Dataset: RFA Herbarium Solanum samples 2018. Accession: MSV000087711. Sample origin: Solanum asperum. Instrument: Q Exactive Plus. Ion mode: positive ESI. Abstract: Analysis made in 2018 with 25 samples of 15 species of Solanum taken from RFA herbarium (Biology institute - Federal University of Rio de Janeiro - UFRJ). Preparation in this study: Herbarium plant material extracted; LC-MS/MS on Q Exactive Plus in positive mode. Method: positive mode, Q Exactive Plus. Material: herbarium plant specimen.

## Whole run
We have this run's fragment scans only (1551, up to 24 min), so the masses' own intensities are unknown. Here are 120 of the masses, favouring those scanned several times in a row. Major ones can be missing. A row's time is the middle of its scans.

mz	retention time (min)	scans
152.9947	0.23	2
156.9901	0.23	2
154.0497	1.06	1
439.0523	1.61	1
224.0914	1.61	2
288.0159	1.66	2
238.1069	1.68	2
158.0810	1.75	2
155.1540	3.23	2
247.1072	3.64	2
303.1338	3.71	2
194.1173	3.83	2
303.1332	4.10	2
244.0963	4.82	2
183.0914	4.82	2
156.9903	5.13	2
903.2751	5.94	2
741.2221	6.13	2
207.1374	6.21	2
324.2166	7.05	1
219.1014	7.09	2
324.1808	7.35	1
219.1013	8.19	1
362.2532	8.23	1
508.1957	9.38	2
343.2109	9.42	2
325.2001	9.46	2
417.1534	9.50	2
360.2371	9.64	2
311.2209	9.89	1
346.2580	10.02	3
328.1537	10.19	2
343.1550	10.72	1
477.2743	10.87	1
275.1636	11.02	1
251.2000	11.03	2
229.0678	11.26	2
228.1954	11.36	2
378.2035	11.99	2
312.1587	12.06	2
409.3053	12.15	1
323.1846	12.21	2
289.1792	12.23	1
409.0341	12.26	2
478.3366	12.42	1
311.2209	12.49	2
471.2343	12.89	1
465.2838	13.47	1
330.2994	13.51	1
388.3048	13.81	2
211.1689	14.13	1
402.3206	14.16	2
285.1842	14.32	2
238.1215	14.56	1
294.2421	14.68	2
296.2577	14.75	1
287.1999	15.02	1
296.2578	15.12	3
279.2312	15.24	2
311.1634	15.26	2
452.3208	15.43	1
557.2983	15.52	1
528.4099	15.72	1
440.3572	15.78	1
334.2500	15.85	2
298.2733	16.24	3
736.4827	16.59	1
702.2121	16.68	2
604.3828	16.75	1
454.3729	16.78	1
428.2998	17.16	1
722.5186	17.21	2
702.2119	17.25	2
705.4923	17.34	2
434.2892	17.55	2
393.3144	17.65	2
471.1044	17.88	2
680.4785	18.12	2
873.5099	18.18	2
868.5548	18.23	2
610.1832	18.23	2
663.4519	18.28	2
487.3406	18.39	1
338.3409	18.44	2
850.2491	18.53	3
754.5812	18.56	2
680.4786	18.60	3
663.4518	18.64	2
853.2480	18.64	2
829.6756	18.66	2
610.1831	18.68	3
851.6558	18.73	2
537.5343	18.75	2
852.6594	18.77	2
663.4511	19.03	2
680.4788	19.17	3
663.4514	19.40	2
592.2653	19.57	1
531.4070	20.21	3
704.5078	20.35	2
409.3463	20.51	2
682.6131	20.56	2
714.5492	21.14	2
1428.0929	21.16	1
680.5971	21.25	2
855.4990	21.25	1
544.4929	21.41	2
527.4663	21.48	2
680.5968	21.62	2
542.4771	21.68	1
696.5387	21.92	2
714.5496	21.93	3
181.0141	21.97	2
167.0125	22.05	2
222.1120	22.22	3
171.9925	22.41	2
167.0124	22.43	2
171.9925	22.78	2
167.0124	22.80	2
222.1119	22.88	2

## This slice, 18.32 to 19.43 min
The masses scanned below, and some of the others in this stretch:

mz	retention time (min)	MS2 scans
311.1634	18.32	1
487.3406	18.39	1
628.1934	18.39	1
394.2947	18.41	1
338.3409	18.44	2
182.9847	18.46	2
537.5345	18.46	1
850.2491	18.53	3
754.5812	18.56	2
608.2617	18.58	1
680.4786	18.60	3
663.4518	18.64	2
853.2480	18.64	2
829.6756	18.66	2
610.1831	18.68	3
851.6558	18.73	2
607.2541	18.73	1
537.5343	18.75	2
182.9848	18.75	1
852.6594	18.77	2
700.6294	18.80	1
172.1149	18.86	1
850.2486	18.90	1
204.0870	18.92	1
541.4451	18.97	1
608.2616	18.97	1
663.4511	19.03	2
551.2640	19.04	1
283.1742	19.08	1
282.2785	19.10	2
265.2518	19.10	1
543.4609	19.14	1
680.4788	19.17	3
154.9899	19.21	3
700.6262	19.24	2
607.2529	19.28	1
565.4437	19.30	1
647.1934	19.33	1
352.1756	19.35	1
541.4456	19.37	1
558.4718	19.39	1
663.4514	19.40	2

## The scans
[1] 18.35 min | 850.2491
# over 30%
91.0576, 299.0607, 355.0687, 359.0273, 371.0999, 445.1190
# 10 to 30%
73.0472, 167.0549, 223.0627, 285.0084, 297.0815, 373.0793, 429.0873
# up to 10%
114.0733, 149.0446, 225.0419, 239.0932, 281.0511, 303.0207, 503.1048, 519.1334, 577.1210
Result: Likely siloxane background ion.

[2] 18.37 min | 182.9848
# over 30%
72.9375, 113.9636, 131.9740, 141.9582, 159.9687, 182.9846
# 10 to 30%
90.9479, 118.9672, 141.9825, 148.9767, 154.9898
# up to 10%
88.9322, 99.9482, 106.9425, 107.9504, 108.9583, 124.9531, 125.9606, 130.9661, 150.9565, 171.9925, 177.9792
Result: Likely inorganic or metal-containing ion.

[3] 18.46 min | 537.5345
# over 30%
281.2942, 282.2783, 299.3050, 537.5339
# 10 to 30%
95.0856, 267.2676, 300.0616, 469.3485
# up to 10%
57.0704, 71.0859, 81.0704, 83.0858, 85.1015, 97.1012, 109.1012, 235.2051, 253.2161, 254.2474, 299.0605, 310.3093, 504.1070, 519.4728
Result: Ion C34H69N2O2+, likely [M+H]+ of C34H68N2O2; structure open. This spectrum alone may not be enough to confirm it.
Chance of each structure for C34H68N2O2 [M+H]+:
  48% N-[2-(hexadecanoylamino)ethyl]hexadecanamide, CCCCCCCCCCCCCCCC(=O)NCCNC(=O)CCCCCCCCCCCCCCC
  52% something else
Fragment ions:
  57.0704 = C4H9+
  71.0859 = C5H11+
  81.0704 = C6H9+
  83.0858 = C6H11+
  85.1015 = C6H13+
  95.0856 = C7H11+
  97.1012 = C7H13+
  109.1012 = C8H13+
  235.2051 = C16H27O+
  253.2161 = C16H29O2+
  254.2474 = C16H32NO+
  267.2676 = C18H35O+
  281.2942 = C18H37N2+
  282.2783 = C18H36NO+
  299.3050 = C18H39N2O+
  310.3093 = C20H40NO+
  537.5339 = C34H69N2O2+ precursor

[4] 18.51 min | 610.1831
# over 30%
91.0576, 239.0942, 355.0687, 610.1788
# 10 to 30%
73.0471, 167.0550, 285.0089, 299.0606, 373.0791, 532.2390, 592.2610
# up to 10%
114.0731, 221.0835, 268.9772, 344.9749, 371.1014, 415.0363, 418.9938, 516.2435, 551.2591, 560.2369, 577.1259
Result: Likely siloxane background ion.

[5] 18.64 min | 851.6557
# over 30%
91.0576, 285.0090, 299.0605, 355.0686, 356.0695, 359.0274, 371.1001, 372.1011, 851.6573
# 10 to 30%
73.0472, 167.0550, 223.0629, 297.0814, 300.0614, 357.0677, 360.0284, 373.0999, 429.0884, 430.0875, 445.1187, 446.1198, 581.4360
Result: Tentative composition C48H92NaO10+. Another ion of the same compound would help confirm this.

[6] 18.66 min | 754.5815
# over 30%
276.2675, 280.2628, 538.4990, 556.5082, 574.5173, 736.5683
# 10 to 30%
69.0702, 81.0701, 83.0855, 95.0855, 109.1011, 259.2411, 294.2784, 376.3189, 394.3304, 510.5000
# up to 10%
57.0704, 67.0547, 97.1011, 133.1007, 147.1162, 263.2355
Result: Probably HexCer 37:3;O3, C43H79NO9, as [M+H]+.
Fragment ions:
  57.0704 = C4H9+
  67.0547 = C5H7+
  69.0702 = C5H9+
  81.0701 = C6H9+
  83.0855 = C6H11+
  95.0855 = C7H11+
  97.1011 = C7H13+
  109.1011 = C8H13+
  133.1007 = C10H13+
  147.1162 = C11H15+
  259.2411 = C19H31+
  276.2675 = C19H34N+
  280.2628 = C18H34NO+
  294.2784 = C19H36NO+
  394.3304 = C24H44NO3+
  556.5082 = C37H66NO2+ (loss of C6H14O7)
  574.5173 = C37H68NO3+ (loss of C6H12O6)

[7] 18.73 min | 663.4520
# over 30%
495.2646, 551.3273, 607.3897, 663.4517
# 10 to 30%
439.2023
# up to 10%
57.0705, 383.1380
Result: [M+H]+, C42H63O4P, CC(C)(C)c1ccc(OP(=O)(Oc2ccc(C(C)(C)C)cc2C(C)(C)C)Oc2ccc(C(C)(C)C)cc2C(C)(C)C)c(C(C)(C)C)c1, Tris(2,4-di-tert-butylphenyl)phosphate [level 2].
Fragment ions:
  439.2023 = C26H32O4P+
  495.2646 = C30H40O4P+ (loss of C12H24)
  551.3273 = C34H48O4P+ (loss of C8H16)
  607.3897 = C38H56O4P+ (loss of C4H8)
  663.4517 = C42H64O4P+ precursor

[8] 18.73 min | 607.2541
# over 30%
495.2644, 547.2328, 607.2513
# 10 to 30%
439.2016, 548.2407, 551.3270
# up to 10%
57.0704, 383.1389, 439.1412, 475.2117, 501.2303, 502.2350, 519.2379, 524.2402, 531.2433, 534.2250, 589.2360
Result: Ion C35H35N4O6+, likely [M+H]+ of C35H34N4O6; structure open. Class: Tetrapyrroles and derivatives.
Chance of each structure for C35H34N4O6 [M+H]+:
  43% Harderoporphyrin, C=CC1=C(C)C2=CC3=NC(=CC4=NC(=CC5=NC(=CC1=N2)C(C)=C5CCC(=O)O)C(C)=C4CCC(=O)O)C(CCC(=O)O)=C3C
  57% something else
Fragment ions:
  57.0704 = C4H9+
  383.1389 = C24H19N2O3+
  439.2016 = C28H27N2O3+ (loss of C7H8N2O3)
  475.2117 = C30H27N4O2+ (loss of C5H8O4)
  495.2644 = C32H35N2O3+ (loss of C3N2O3)
  547.2328 = C33H31N4O4+ (loss of C2H4O2)
  548.2407 = C33H32N4O4+•
  607.2513 = C35H35N4O6+ precursor

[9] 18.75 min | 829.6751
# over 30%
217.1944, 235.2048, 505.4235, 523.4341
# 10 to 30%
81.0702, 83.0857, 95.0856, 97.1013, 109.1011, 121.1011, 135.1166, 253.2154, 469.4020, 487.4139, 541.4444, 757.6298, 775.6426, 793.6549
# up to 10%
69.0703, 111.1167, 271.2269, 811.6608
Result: Ion C48H93O10+, likely [M+H]+ of C48H92O10; structure open. Class: Fatty Acyls.
Fragment ions:
  69.0703 = C5H9+
  81.0702 = C6H9+
  83.0857 = C6H11+
  95.0856 = C7H11+
  97.1013 = C7H13+
  109.1011 = C8H13+
  111.1167 = C8H15+
  121.1011 = C9H13+
  135.1166 = C10H15+
  217.1944 = C16H25+
  235.2048 = C16H27O+
  253.2154 = C16H29O2+
  271.2269 = C16H31O3+
  523.4341 = C32H59O5+
  541.4444 = C32H61O6+
  775.6426 = C48H87O7+ (loss of 3 H2O)
  793.6549 = C48H89O8+ (loss of 2 H2O)

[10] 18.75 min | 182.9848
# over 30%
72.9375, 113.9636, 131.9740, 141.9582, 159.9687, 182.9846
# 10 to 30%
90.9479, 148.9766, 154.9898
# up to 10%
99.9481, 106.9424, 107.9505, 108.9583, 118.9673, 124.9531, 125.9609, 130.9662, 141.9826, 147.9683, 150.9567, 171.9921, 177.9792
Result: Likely inorganic or metal-containing ion.

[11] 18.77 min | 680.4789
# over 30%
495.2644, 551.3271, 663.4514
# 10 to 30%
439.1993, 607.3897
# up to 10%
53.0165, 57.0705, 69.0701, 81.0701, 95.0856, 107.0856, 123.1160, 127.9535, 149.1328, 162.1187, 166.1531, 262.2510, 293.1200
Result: Comes out with scan 7, and together they fit one molecule, C42H63O4P, as [M+H]+ there and [M+NH4]+ here. Likely Tris(2,4-di-tert-butylphenyl)phosphate, CC(C)(C)c1ccc(OP(=O)(Oc2ccc(C(C)(C)C)cc2C(C)(C)C)Oc2ccc(C(C)(C)C)cc2C(C)(C)C)c(C(C)(C)C)c1 (C42H63O4P, [M+NH4]+). Class: Organic phosphoric acids and derivatives.
Chance of each structure for C42H63O4P [M+NH4]+:
  71% Tris(2,4-di-tert-butylphenyl)phosphate, CC(C)(C)c1ccc(OP(=O)(Oc2ccc(C(C)(C)C)cc2C(C)(C)C)Oc2ccc(C(C)(C)C)cc2C(C)(C)C)c(C(C)(C)C)c1
  4% tris(3,5-ditert-butylphenyl) phosphate, CC(C)(C)c1cc(OP(=O)(Oc2cc(C(C)(C)C)cc(C(C)(C)C)c2)Oc2cc(C(C)(C)C)cc(C(C)(C)C)c2)cc(C(C)(C)C)c1
  25% something else
Fragment ions:
  81.0701 = C6H9+
  95.0856 = C7H11+
  495.2644 = C30H40O4P+ (loss of C12H27N)
  551.3271 = C34H48O4P+ (loss of C8H19N)
  607.3897 = C38H56O4P+ (loss of C4H11N)
  663.4514 = C42H64O4P+ (loss of NH3)

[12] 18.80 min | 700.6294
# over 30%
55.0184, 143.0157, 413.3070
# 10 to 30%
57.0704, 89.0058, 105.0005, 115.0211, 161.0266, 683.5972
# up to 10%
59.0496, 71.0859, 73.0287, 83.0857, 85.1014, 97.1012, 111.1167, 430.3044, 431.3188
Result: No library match. No confident formula. By mass alone: 97.1012 C7H13+, 85.1014 C6H13+, 73.0287 C3H5O2+.

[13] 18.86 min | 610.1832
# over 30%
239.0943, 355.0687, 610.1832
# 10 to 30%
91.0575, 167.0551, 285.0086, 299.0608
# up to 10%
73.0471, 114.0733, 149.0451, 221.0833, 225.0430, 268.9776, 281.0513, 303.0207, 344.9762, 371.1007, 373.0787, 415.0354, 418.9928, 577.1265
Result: Likely siloxane background ion.

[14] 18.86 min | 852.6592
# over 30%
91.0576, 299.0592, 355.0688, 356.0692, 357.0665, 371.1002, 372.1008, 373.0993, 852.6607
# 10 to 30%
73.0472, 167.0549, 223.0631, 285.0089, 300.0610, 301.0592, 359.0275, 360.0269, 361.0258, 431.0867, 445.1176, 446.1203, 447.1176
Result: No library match. No confident formula.

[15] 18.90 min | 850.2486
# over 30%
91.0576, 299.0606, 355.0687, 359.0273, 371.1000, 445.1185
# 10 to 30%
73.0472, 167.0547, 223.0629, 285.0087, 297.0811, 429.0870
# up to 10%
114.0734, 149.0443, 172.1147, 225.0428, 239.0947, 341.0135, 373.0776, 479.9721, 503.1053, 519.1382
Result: Likely siloxane background ion.

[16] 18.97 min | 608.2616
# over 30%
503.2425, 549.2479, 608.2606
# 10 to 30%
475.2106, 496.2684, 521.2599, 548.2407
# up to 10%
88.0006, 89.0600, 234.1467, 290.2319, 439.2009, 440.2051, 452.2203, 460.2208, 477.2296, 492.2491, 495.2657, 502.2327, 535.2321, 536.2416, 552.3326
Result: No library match. No confident formula. Losses from the precursor: C2H4O2 to 548.2407. By mass alone: 89.0600 C4H9O2+.

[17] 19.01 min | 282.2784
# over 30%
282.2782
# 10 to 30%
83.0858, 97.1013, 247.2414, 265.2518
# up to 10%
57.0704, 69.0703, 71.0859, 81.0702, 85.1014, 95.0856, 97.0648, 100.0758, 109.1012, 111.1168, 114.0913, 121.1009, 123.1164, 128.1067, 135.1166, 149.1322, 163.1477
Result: Tentatively the lipid FA 18:1 amide (C18H35NO, [M+H]+).
Fragment ions:
  57.0704 = C4H9+
  69.0703 = C5H9+
  71.0859 = C5H11+
  81.0702 = C6H9+
  83.0858 = C6H11+ (loss of C12H25NO)
  85.1014 = C6H13+ (loss of C12H23NO)
  95.0856 = C7H11+ (loss of C11H25NO)
  97.0648 = C6H9O+ (loss of C12H27N)
  97.1013 = C7H13+ (loss of C11H23NO)
  100.0758 = C5H10NO+ (loss of C13H26)
  109.1012 = C8H13+ (loss of C10H23NO)
  111.1168 = C8H15+ (loss of C10H21NO)
  114.0913 = C6H12NO+ (loss of C12H24)
  121.1009 = C9H13+
  123.1164 = C9H15+ (loss of C9H21NO)
  128.1067 = C7H14NO+ (loss of C11H22)
  135.1166 = C10H15+
  149.1322 = C11H17+
  247.2414 = C18H31+ (loss of H2O + NH3)
  265.2518 = C18H33O+ (loss of NH3)
  282.2782 = C18H36NO+ precursor

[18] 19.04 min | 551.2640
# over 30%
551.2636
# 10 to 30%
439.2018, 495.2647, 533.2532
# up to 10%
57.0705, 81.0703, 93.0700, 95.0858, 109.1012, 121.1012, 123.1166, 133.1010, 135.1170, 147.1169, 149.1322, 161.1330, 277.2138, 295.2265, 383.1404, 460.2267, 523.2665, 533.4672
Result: Tentative composition C33H35N4O4+.
Chance of each structure for C33H34N4O4 [M+H]+:
  16% C=Cc1c(C)c2cc3nc(c(C)c4[nH]c(cc5nc(cc1[nH]2)C(C)=C5CC)c(C)c4C(=O)O)C(CCC(=O)O)=C3C
  84% something else
Fragment ions:
  57.0705 = C4H9+
  81.0703 = C6H9+
  93.0700 = C7H9+
  95.0858 = C7H11+
  109.1012 = C8H13+
  121.1012 = C9H13+
  123.1166 = C9H15+
  133.1010 = C10H13+
  135.1170 = C10H15+
  147.1169 = C11H15+
  149.1322 = C11H17+
  161.1330 = C12H17+
  439.2018 = C28H27N2O3+ (loss of C5H8N2O)
  460.2267 = C32H30NO2+ (loss of CH5N3O2)
  495.2647 = C32H35N2O3+ (loss of CN2O)
  533.2532 = C33H33N4O3+ (loss of H2O)
  551.2636 = C33H35N4O4+ precursor

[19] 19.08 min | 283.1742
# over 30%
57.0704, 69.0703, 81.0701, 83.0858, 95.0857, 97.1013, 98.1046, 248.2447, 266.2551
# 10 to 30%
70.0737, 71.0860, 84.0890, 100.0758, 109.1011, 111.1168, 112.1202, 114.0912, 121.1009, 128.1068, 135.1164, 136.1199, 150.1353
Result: The ion is C12H27O7+. A better scan would help confirm this.

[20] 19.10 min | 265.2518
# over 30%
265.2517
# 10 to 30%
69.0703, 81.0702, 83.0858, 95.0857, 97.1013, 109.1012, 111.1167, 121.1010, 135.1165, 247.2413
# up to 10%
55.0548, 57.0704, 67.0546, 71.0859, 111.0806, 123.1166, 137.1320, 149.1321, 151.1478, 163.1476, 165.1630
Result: Elutes with scan 17, and the two masses fit one molecule, C18H35NO, as [M+H]+ there and [M+H-NH3]+ here. The ion is then C18H33O+.
Fragment ions:
  55.0548 = C4H7+
  57.0704 = C4H9+
  67.0546 = C5H7+ (loss of C13H26O)
  69.0703 = C5H9+ (loss of C13H24O)
  71.0859 = C5H11+ (loss of C13H22O)
  81.0702 = C6H9+ (loss of C12H24O)
  83.0858 = C6H11+ (loss of C12H22O)
  95.0857 = C7H11+ (loss of C11H22O)
  97.1013 = C7H13+ (loss of C11H20O)
  109.1012 = C8H13+ (loss of C10H20O)
  111.0806 = C7H11O+ (loss of C11H22)
  111.1167 = C8H15+ (loss of C10H18O)
  121.1010 = C9H13+ (loss of C9H20O)
  123.1166 = C9H15+ (loss of C9H18O)
  135.1165 = C10H15+ (loss of C8H18O)
  137.1320 = C10H17+ (loss of C8H16O)
  149.1321 = C11H17+ (loss of C7H16O)
  151.1478 = C11H19+ (loss of C7H14O)
  163.1476 = C12H19+ (loss of C6H14O)
  165.1630 = C12H21+ (loss of C6H12O)
  247.2413 = C18H31+ (loss of H2O)
  265.2517 = C18H33O+ precursor

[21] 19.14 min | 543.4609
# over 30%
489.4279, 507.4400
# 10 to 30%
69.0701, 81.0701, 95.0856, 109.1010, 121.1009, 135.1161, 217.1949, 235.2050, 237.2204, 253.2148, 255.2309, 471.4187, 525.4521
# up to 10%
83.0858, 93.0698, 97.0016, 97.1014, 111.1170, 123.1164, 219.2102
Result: Ion C32H63O6+, likely [M+H]+ of C32H62O6; structure open.
Fragment ions:
  69.0701 = C5H9+
  81.0701 = C6H9+
  83.0858 = C6H11+
  93.0698 = C7H9+
  95.0856 = C7H11+
  97.1014 = C7H13+
  109.1010 = C8H13+
  111.1170 = C8H15+
  121.1009 = C9H13+
  123.1164 = C9H15+
  135.1161 = C10H15+
  217.1949 = C16H25+
  219.2102 = C16H27+
  235.2050 = C16H27O+
  237.2204 = C16H29O+
  255.2309 = C16H31O2+
  471.4187 = C32H55O2+
  507.4400 = C32H59O4+ (loss of 2 H2O)
  525.4521 = C32H61O5+ (loss of H2O)

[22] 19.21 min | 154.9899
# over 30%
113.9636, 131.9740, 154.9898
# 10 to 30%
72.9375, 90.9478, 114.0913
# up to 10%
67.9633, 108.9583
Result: Likely inorganic or metal-containing ion.

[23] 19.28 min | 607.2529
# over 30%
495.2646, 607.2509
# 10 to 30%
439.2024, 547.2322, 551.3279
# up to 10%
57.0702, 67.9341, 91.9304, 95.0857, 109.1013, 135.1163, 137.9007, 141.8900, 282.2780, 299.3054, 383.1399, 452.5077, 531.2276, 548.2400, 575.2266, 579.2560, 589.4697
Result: Ion C35H35N4O6+, likely [M+H]+ of C35H34N4O6; structure open. Class: Tetrapyrroles and derivatives.
Chance of each structure for C35H34N4O6 [M+H]+:
  43% Harderoporphyrin, C=CC1=C(C)C2=CC3=NC(=CC4=NC(=CC5=NC(=CC1=N2)C(C)=C5CCC(=O)O)C(C)=C4CCC(=O)O)C(CCC(=O)O)=C3C
  57% something else
Fragment ions:
  57.0702 = C4H9+
  439.2024 = C31H25N3+•
  495.2646 = C32H35N2O3+ (loss of C3N2O3)
  547.2322 = C33H31N4O4+ (loss of C2H4O2)
  575.2266 = C34H31N4O5+ (loss of CH4O)
  607.2509 = C35H35N4O6+ precursor

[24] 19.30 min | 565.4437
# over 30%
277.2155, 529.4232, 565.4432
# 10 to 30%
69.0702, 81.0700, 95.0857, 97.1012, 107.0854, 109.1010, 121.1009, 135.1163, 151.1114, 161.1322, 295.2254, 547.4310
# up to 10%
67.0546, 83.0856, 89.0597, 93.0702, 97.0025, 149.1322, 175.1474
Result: Tentative composition C32H62NaO6+. Another ion of the same compound would help confirm this.
Fragment ions:
  67.0546 = C5H7+
  69.0702 = C5H9+
  81.0700 = C6H9+
  83.0856 = C6H11+
  93.0702 = C7H9+
  95.0857 = C7H11+
  97.1012 = C7H13+
  107.0854 = C8H11+
  109.1010 = C8H13+
  121.1009 = C9H13+
  135.1163 = C10H15+
  149.1322 = C11H17+
  151.1114 = C10H15O+
  161.1322 = C12H17+
  175.1474 = C13H19+
  277.2155 = C18H29O2+
  295.2254 = C18H31O3+
  547.4310 = C32H60NaO5+ (loss of H2O)
  565.4432 = C32H62NaO6+ precursor

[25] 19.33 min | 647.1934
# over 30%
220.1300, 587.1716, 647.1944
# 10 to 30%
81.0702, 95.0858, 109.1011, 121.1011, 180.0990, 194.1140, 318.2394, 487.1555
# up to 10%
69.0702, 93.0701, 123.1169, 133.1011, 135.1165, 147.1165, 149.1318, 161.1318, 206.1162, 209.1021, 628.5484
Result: Tentative composition C29H36NaO15+.
Fragment ions:
  69.0702 = C5H9+
  81.0702 = C6H9+
  93.0701 = C7H9+
  95.0858 = C7H11+
  109.1011 = C8H13+
  121.1011 = C9H13+
  123.1169 = C9H15+
  133.1011 = C10H13+
  135.1165 = C10H15+
  147.1165 = C11H15+
  149.1318 = C11H17+
  161.1318 = C12H17+
  209.1021 = C8H17O6+
  487.1555 = C23H28NaO10+ (loss of C6H8O5)
  587.1716 = C27H32NaO13+ (loss of C2H4O2)
  647.1944 = C29H36NaO15+ precursor

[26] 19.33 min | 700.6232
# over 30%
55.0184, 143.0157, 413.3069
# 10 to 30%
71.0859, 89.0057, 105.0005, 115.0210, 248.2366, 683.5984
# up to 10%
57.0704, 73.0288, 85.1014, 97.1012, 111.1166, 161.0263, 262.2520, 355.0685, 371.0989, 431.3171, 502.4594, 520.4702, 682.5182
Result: Tentative composition C42H86NO4S+.
Fragment ions:
  55.0184 = C3H3O+
  57.0704 = C4H9+
  71.0859 = C5H11+
  73.0288 = C3H5O2+
  85.1014 = C6H13+
  89.0057 = C3H5OS+
  97.1012 = C7H13+
  105.0005 = C3H5O2S+
  115.0210 = C5H7OS+
  143.0157 = C6H7O2S+
  161.0263 = C6H9O3S+
  248.2366 = C17H30N+
  262.2520 = C18H32N+
  431.3171 = C24H47O4S+
  683.5984 = C42H83O4S+ (loss of NH3)

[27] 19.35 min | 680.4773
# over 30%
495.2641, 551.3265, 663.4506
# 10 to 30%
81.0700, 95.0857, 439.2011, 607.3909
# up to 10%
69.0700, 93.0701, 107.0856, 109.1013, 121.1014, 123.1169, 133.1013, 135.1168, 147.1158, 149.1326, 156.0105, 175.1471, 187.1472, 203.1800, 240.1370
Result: The ion is C42H67NO4P+. Class: Organic phosphoric acids and derivatives.
Fragment ions:
  69.0700 = C5H9+
  81.0700 = C6H9+
  93.0701 = C7H9+
  95.0857 = C7H11+
  109.1013 = C8H13+
  121.1014 = C9H13+
  123.1169 = C9H15+
  133.1013 = C10H13+
  135.1168 = C10H15+
  147.1158 = C11H15+
  149.1326 = C11H17+
  175.1471 = C13H19+
  187.1472 = C14H19+
  240.1370 = C16H18NO+
  495.2641 = C30H40O4P+ (loss of C12H27N)
  551.3265 = C34H48O4P+ (loss of C8H19N)
  607.3909 = C38H56O4P+ (loss of C4H11N)

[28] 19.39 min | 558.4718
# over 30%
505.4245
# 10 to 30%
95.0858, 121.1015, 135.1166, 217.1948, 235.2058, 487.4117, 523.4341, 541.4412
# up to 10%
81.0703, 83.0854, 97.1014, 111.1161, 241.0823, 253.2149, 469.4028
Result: Ion C32H64NO6+, likely [M+NH4]+ of C32H60O6; structure open.
Chance of each structure for C32H60O6 [M+NH4]+:
  15% Malyngolide dimer, CCCCCCCCCC1(CO)CCC(C)C(=O)OC(CO)(CCCCCCCCC)CCC(C)C(=O)O1
  85% something else
Fragment ions:
  81.0703 = C6H9+
  83.0854 = C6H11+
  95.0858 = C7H11+
  97.1014 = C7H13+
  111.1161 = C8H15+
  121.1015 = C9H13+
  135.1166 = C10H15+
  217.1948 = C16H25+
  235.2058 = C16H27O+
  253.2149 = C16H29O2+
  469.4028 = C32H53O2+
  505.4245 = C32H57O4+ (loss of 2 H2O + NH3)
  523.4341 = C32H59O5+ (loss of H2O + NH3)

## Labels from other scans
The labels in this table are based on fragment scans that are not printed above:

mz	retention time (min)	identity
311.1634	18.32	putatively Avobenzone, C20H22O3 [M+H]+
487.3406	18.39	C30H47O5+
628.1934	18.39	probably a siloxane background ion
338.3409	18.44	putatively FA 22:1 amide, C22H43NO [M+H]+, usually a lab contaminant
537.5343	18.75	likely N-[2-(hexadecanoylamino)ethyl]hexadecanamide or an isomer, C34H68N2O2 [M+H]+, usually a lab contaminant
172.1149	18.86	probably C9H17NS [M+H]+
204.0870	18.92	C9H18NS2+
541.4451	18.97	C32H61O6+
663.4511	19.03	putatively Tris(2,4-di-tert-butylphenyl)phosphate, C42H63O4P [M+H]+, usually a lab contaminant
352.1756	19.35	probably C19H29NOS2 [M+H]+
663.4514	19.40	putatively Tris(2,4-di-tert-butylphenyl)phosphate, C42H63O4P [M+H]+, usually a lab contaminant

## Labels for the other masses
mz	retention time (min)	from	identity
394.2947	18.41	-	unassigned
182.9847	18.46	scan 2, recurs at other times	probably an inorganic or metal-containing ion (perhaps background, or a peak's tail)
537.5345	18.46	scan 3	probably C34H68N2O2 [M+H]+
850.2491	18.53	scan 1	probably a siloxane background ion
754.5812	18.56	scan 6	likely HexCer 37:3;O3, C43H79NO9 [M+H]+
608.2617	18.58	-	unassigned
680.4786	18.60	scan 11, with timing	probably [M+NH4]+ of the molecule that gives 663.4518 (putatively Tris(2,4-di-tert-butylphenyl)phosphate), usually a lab contaminant
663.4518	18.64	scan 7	putatively Tris(2,4-di-tert-butylphenyl)phosphate, C42H63O4P [M+H]+, usually a lab contaminant
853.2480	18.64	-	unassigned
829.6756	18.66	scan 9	probably C48H92O10 [M+H]+
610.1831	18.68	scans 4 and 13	probably a siloxane background ion
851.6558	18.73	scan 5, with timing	probably [M+Na]+ of the molecule that gives 829.6756 (C48H92O10)
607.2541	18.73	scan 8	probably C35H34N4O6 [M+H]+
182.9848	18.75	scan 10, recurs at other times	probably an inorganic or metal-containing ion (perhaps background, or a peak's tail)
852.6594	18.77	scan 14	unassigned
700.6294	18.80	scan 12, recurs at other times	unassigned (perhaps background, or a peak's tail)
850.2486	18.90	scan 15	probably a siloxane background ion
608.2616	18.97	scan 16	unassigned
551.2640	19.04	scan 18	tentatively C33H35N4O4+
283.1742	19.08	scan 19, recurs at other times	probably C12H27O7+ (perhaps background, or a peak's tail)
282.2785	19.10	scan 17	tentatively FA 18:1 amide, C18H35NO [M+H]+, usually a lab contaminant
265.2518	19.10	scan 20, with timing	probably [M+H-NH3]+ of the molecule that gives 282.2785 (tentatively FA 18:1 amide), usually a lab contaminant
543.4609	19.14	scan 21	probably C32H62O6 [M+H]+
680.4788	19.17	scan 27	C42H67NO4P+
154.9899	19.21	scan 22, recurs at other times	probably an inorganic or metal-containing ion (perhaps background, or a peak's tail)
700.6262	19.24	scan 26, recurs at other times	tentatively C42H86NO4S+ (perhaps background, or a peak's tail)
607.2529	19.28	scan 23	probably C35H34N4O6 [M+H]+
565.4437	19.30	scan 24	tentatively C32H62NaO6+
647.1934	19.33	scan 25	tentatively C29H36NaO15+
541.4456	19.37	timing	probably [M+H]+ of the molecule that gives 558.4718 (C32H60O6)
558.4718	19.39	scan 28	probably C32H60O6 [M+NH4]+

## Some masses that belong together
- At 18.64 min, 2 masses probably come from one molecule, putatively Tris(2,4-di-tert-butylphenyl)phosphate (C42H63O4P), usually a lab contaminant: 663.4518 [M+H]+ and 680.4786 [M+NH4]+.
- At 18.66 min, 2 masses probably come from one molecule, C48H92O10: 829.6756 [M+H]+ and 851.6558 [M+Na]+.
- At 19.10 min, 2 masses probably come from one molecule, tentatively FA 18:1 amide (C18H35NO), usually a lab contaminant: 282.2785 [M+H]+ and 265.2518 [M+H-NH3]+.
- At 19.39 min, 2 masses probably come from one molecule, C32H60O6: 558.4718 [M+NH4]+ and 541.4456 [M+H]+.